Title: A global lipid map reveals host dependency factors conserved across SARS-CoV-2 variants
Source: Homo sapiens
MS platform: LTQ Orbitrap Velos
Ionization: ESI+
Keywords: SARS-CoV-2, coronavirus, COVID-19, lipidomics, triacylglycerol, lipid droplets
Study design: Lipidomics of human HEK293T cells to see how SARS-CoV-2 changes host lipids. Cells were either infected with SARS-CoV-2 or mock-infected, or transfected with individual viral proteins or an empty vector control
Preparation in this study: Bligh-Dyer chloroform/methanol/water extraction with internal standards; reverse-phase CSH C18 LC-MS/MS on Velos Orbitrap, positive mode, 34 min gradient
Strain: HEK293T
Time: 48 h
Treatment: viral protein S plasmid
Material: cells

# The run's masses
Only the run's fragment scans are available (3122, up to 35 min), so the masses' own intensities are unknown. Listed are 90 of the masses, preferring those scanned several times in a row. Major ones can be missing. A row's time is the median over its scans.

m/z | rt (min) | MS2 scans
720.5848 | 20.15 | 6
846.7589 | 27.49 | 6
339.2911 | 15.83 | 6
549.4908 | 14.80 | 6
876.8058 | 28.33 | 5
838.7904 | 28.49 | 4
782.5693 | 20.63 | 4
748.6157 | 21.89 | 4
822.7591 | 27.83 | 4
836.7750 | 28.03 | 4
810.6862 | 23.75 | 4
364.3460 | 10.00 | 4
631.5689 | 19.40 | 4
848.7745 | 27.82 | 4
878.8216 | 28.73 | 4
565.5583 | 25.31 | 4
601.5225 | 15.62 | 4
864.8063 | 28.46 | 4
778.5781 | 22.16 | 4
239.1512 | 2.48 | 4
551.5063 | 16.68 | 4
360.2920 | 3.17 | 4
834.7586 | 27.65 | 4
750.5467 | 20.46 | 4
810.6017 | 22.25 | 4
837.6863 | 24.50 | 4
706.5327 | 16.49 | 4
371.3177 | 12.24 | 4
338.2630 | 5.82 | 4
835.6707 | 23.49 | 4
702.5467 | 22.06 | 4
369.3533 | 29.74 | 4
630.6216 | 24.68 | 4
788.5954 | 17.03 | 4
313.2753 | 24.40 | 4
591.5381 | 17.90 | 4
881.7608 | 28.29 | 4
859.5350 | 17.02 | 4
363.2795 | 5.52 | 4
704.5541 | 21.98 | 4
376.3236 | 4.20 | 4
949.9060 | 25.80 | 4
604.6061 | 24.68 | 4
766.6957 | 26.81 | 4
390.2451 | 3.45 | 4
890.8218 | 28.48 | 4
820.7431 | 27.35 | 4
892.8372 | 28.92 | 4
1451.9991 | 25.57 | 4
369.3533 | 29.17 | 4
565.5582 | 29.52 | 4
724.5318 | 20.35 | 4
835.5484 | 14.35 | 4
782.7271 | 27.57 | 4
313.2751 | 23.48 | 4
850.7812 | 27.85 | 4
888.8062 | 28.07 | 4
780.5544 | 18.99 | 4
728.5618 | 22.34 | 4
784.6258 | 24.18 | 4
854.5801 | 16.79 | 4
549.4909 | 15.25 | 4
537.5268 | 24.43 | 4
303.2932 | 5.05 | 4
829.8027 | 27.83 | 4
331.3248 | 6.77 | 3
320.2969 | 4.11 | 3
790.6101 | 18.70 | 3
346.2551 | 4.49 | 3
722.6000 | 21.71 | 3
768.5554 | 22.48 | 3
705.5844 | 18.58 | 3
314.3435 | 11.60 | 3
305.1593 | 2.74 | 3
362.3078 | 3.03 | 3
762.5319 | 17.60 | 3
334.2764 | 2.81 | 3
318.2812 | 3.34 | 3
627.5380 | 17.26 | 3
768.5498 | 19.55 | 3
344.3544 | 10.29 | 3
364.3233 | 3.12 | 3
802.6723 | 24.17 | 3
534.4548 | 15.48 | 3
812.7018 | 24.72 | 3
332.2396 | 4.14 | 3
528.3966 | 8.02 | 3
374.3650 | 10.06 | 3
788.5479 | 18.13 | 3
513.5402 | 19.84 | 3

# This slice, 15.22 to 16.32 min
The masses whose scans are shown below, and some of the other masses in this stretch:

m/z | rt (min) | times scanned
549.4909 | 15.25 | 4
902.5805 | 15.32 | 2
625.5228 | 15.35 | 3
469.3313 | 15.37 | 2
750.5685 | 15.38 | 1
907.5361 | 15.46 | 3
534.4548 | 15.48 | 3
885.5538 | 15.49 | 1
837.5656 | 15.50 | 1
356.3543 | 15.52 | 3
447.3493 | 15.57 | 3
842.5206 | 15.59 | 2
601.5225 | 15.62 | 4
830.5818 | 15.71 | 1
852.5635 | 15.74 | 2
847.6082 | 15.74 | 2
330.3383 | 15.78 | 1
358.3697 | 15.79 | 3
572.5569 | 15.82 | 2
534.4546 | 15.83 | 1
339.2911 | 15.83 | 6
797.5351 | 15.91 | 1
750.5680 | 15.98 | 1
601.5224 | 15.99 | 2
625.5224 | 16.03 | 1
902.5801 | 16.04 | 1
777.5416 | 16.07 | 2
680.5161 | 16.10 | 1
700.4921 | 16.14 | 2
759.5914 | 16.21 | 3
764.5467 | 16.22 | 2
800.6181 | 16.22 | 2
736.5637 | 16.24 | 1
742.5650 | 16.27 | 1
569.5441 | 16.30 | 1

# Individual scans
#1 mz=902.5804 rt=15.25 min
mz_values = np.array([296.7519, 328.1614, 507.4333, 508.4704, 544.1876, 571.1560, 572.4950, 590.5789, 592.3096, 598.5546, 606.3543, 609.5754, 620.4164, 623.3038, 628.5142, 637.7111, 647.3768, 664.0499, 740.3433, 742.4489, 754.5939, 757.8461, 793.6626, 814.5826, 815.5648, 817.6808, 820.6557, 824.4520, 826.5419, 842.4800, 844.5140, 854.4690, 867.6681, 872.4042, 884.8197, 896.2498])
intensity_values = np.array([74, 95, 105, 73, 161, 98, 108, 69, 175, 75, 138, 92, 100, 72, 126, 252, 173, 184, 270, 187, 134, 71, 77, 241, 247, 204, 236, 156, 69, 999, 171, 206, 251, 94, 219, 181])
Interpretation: Tentative composition C47H85NO13P+. Some main peaks are unassigned, so the spectrum may be mixed.

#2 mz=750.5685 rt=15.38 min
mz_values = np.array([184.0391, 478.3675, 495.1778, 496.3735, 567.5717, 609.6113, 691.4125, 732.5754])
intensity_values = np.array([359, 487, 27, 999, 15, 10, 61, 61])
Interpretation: Tentative composition C40H81NO9P+. This scan alone may not settle the call.

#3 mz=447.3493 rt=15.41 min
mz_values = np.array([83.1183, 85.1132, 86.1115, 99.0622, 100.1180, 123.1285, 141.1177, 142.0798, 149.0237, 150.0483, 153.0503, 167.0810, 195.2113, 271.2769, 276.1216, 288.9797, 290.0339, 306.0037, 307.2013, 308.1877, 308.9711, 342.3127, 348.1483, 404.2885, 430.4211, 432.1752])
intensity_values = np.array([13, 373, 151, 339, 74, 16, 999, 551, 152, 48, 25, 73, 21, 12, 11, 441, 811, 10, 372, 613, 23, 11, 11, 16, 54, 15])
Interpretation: Tentative composition C28H47O4+. Some main peaks are unassigned, so the spectrum may be mixed.

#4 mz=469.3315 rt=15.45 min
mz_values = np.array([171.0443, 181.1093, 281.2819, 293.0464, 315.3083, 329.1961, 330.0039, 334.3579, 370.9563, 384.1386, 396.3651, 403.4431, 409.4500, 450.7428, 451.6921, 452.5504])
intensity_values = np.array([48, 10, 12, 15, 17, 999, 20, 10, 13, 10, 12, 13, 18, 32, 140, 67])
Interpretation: Tentative composition C28H46NaO4+. This scan alone may not settle the call. Some main peaks are unassigned, so the spectrum may be mixed.

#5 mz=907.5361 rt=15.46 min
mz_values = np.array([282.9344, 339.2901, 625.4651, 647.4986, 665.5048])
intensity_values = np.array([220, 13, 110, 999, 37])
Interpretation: Probably PI 38:5, C47H81O13P, as [M+Na]+. Another ion of the same compound would help confirm this. Confidence 0.74.
Fragment ions:
- 625.4651 C36H66O6P+

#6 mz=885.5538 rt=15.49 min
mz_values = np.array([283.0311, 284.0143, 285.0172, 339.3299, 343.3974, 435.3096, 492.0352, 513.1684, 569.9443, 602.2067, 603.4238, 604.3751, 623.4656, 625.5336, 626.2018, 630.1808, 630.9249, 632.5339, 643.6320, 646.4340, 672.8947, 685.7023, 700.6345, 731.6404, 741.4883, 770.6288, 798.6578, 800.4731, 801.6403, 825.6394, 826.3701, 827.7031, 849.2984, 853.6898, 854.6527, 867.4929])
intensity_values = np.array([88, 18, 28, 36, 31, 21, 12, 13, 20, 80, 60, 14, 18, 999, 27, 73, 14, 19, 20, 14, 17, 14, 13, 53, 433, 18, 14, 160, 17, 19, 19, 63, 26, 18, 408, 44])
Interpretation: Appears at about the same time as scan 5, and the two masses fit one molecule, C47H81O13P, as [M+Na]+ there and [M+H]+ here. A weak lead: PI 38:5, C47H81O13P, [M+H]+. This scan alone may not settle the call. Confidence 0.68.
Fragment ions:
- 741.4883 C44H70O7P+
- 625.5336 C38H74O4P+

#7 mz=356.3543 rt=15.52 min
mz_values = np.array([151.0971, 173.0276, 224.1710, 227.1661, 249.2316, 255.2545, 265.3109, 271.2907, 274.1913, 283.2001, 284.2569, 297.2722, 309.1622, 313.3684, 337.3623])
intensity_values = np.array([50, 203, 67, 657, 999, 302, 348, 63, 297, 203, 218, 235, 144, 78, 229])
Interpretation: Tentative composition C22H46NO2+. Some main peaks are unassigned, so the spectrum may be mixed.

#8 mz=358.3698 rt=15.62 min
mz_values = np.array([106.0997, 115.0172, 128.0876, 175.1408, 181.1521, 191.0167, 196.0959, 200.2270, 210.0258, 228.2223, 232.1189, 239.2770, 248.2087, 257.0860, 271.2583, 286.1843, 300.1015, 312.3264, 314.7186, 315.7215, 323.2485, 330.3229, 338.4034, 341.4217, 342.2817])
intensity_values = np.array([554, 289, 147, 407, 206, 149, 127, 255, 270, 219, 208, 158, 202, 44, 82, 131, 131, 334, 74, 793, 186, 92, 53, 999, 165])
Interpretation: Tentative composition C22H48NO2+.

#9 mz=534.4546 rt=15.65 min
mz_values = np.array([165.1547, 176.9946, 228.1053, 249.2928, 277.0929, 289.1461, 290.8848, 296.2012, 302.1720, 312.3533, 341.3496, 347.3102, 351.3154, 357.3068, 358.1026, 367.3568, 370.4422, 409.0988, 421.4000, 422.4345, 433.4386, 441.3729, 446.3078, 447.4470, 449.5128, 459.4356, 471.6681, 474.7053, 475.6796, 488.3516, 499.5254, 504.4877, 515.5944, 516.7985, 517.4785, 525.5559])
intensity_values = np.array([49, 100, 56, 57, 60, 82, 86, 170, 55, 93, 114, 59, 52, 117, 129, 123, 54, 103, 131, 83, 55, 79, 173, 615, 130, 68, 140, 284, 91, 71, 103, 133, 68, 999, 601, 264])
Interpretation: Tentative composition C33H60NO4+. Some main peaks are unassigned, so the spectrum may be mixed.

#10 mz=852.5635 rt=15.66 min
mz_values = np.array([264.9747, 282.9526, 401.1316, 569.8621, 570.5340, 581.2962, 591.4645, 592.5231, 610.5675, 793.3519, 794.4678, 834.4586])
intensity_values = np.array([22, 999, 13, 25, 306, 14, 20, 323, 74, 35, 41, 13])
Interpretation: Tentative composition C43H83NO13P+. This scan alone may not settle the call.

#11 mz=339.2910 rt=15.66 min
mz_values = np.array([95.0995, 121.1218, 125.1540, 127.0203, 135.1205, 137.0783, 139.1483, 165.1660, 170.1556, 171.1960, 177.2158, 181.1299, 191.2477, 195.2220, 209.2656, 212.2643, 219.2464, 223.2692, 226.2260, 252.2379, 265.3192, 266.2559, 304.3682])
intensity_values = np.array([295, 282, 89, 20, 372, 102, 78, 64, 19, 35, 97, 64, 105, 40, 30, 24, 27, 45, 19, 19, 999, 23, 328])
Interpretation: The ion is C21H39O3+. This scan alone may not settle the call. Some main peaks are unassigned, so the spectrum may be mixed.

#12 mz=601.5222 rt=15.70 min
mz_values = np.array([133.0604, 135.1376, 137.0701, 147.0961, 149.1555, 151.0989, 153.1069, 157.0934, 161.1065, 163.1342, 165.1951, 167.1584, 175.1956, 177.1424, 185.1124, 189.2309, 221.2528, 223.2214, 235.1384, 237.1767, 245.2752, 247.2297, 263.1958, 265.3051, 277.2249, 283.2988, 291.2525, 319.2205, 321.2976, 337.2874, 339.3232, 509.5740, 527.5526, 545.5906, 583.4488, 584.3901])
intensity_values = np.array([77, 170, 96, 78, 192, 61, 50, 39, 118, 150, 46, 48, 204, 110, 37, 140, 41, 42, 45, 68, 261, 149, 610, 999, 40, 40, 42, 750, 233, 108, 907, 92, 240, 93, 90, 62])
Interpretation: Tentative composition C39H69O4+. Some main peaks are unassigned, so the spectrum may be mixed.

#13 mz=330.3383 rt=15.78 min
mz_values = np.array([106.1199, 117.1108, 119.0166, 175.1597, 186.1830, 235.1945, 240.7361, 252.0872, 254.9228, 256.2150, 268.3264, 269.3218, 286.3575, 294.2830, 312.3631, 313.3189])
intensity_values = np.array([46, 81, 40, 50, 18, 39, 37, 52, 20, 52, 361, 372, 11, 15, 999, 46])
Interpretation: Tentative composition C20H44NO2+. This scan alone may not settle the call. Some main peaks are unassigned, so the spectrum may be mixed.

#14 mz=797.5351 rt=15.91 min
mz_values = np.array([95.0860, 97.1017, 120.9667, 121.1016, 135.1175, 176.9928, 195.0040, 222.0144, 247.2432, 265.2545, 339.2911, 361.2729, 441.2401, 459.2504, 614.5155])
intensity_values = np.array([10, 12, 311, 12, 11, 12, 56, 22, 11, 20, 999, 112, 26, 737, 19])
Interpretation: Tentative composition C42H79NaO10P+.
Fragment ions:
- 459.2504 C21H41NaO7P+
- 361.2729 C21H38NaO3+
- 339.2911 C21H39O3+
- 195.0040 C3H9NaO6P+

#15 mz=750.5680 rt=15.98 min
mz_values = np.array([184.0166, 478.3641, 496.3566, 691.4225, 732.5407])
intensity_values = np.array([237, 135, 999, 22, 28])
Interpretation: Tentative composition C40H81NO9P+. This scan alone may not settle the call. Confidence 0.70.
Fragment ions:
- 184.0166 C7H7NO3P+

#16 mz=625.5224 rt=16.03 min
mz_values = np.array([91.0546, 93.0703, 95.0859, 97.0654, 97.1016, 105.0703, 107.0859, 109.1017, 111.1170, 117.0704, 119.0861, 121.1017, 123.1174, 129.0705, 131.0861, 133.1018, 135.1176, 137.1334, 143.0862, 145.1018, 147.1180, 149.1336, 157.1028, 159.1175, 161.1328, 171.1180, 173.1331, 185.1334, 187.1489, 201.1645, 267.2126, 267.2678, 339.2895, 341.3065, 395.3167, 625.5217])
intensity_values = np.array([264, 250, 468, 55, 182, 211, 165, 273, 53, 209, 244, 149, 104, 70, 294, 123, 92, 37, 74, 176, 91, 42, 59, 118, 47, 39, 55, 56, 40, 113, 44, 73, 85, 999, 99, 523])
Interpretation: Tentative composition C41H69O4+.
Fragment ions:
- 625.5217 C41H69O4+ precursor
- 395.3167 C24H43O4+
- 341.3065 C21H41O3+
- 267.2126 C20H27+
- 201.1645 C15H21+
- 187.1489 C14H19+
- 185.1334 C14H17+
- 173.1331 C13H17+
- 161.1328 C12H17+
- 159.1175 C12H15+
- 157.1028 C12H13+
- 149.1336 C11H17+
- 147.1180 C11H15+
- 145.1018 C11H13+
- 143.0862 C11H11+
- 135.1176 C10H15+
- 133.1018 C10H13+
- 131.0861 C10H11+
- 129.0705 C10H9+
- 123.1174 C9H15+
- 121.1017 C9H13+
- 119.0861 C9H11+
- 117.0704 C9H9+
- 111.1170 C8H15+
- 109.1017 C8H13+
- 107.0859 C8H11+
- 105.0703 C8H9+
- 97.1016 C7H13+
- 97.0654 C6H9O+
- 95.0859 C7H11+
- 93.0703 C7H9+
- 91.0546 C7H7+

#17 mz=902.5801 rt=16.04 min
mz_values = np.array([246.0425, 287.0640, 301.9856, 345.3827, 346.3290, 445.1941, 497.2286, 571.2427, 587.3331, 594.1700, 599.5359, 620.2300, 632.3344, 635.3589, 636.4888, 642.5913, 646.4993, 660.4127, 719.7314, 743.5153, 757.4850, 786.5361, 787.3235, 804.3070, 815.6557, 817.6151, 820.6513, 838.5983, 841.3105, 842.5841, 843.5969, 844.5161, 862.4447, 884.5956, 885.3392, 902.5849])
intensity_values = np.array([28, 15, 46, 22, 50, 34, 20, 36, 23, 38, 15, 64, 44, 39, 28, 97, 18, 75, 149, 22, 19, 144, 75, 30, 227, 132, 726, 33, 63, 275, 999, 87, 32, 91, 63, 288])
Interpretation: Tentative composition C47H85NO13P+. This scan alone may not settle the call. Some main peaks are unassigned, so the spectrum may be mixed.

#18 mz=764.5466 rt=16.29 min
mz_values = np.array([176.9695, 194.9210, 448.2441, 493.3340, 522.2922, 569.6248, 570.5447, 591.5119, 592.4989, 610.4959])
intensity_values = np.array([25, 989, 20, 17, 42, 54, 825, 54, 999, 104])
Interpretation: Tentative composition C40H79NO10P+. This scan alone may not settle the call.

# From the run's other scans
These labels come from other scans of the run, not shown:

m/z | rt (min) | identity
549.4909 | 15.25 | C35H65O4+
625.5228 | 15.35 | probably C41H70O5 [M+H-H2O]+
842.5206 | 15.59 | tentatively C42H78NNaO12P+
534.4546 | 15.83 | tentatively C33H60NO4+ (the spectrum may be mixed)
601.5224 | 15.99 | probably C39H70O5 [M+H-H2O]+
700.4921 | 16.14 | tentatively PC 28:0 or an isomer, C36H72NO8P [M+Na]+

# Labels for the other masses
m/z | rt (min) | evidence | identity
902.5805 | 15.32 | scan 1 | tentatively C47H85NO13P+ (the spectrum may be mixed)
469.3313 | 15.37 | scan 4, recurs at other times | tentatively C28H46NaO4+ (the spectrum may be mixed) (perhaps background, or a peak's tail)
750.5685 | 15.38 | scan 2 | tentatively C40H81NO9P+
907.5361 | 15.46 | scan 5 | likely PI 38:5, C47H81O13P [M+Na]+
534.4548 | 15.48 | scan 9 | tentatively C33H60NO4+ (the spectrum may be mixed)
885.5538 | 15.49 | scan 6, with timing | probably [M+H]+ of the molecule that gives 907.5361 (likely PI 38:5)
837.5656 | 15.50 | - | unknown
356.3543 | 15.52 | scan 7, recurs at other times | tentatively C22H46NO2+ (the spectrum may be mixed) (perhaps background, or a peak's tail)
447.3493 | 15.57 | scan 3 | tentatively C28H47O4+ (the spectrum may be mixed)
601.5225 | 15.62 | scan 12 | tentatively C39H69O4+ (the spectrum may be mixed)
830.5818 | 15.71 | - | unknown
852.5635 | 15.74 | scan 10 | tentatively C43H83NO13P+
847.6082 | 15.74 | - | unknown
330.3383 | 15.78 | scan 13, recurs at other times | tentatively C20H44NO2+ (the spectrum may be mixed) (perhaps background, or a peak's tail)
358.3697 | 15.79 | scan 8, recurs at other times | tentatively C22H48NO2+ (perhaps background, or a peak's tail)
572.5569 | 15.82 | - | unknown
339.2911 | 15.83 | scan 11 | probably C21H39O3+ (the spectrum may be mixed)
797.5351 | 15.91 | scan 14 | tentatively C42H79NaO10P+
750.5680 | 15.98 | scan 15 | tentatively C40H81NO9P+
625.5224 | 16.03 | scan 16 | tentatively C41H69O4+
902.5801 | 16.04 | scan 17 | tentatively C47H85NO13P+ (the spectrum may be mixed)
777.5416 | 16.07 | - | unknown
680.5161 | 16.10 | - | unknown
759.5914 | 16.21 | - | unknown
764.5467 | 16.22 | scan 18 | tentatively C40H79NO10P+
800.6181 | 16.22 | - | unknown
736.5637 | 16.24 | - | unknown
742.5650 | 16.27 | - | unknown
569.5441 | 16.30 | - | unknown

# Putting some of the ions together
- At 15.46 min, 2 masses probably come from one molecule, likely PI 38:5 (C47H81O13P): 907.5361 [M+Na]+ and 885.5538 [M+H]+.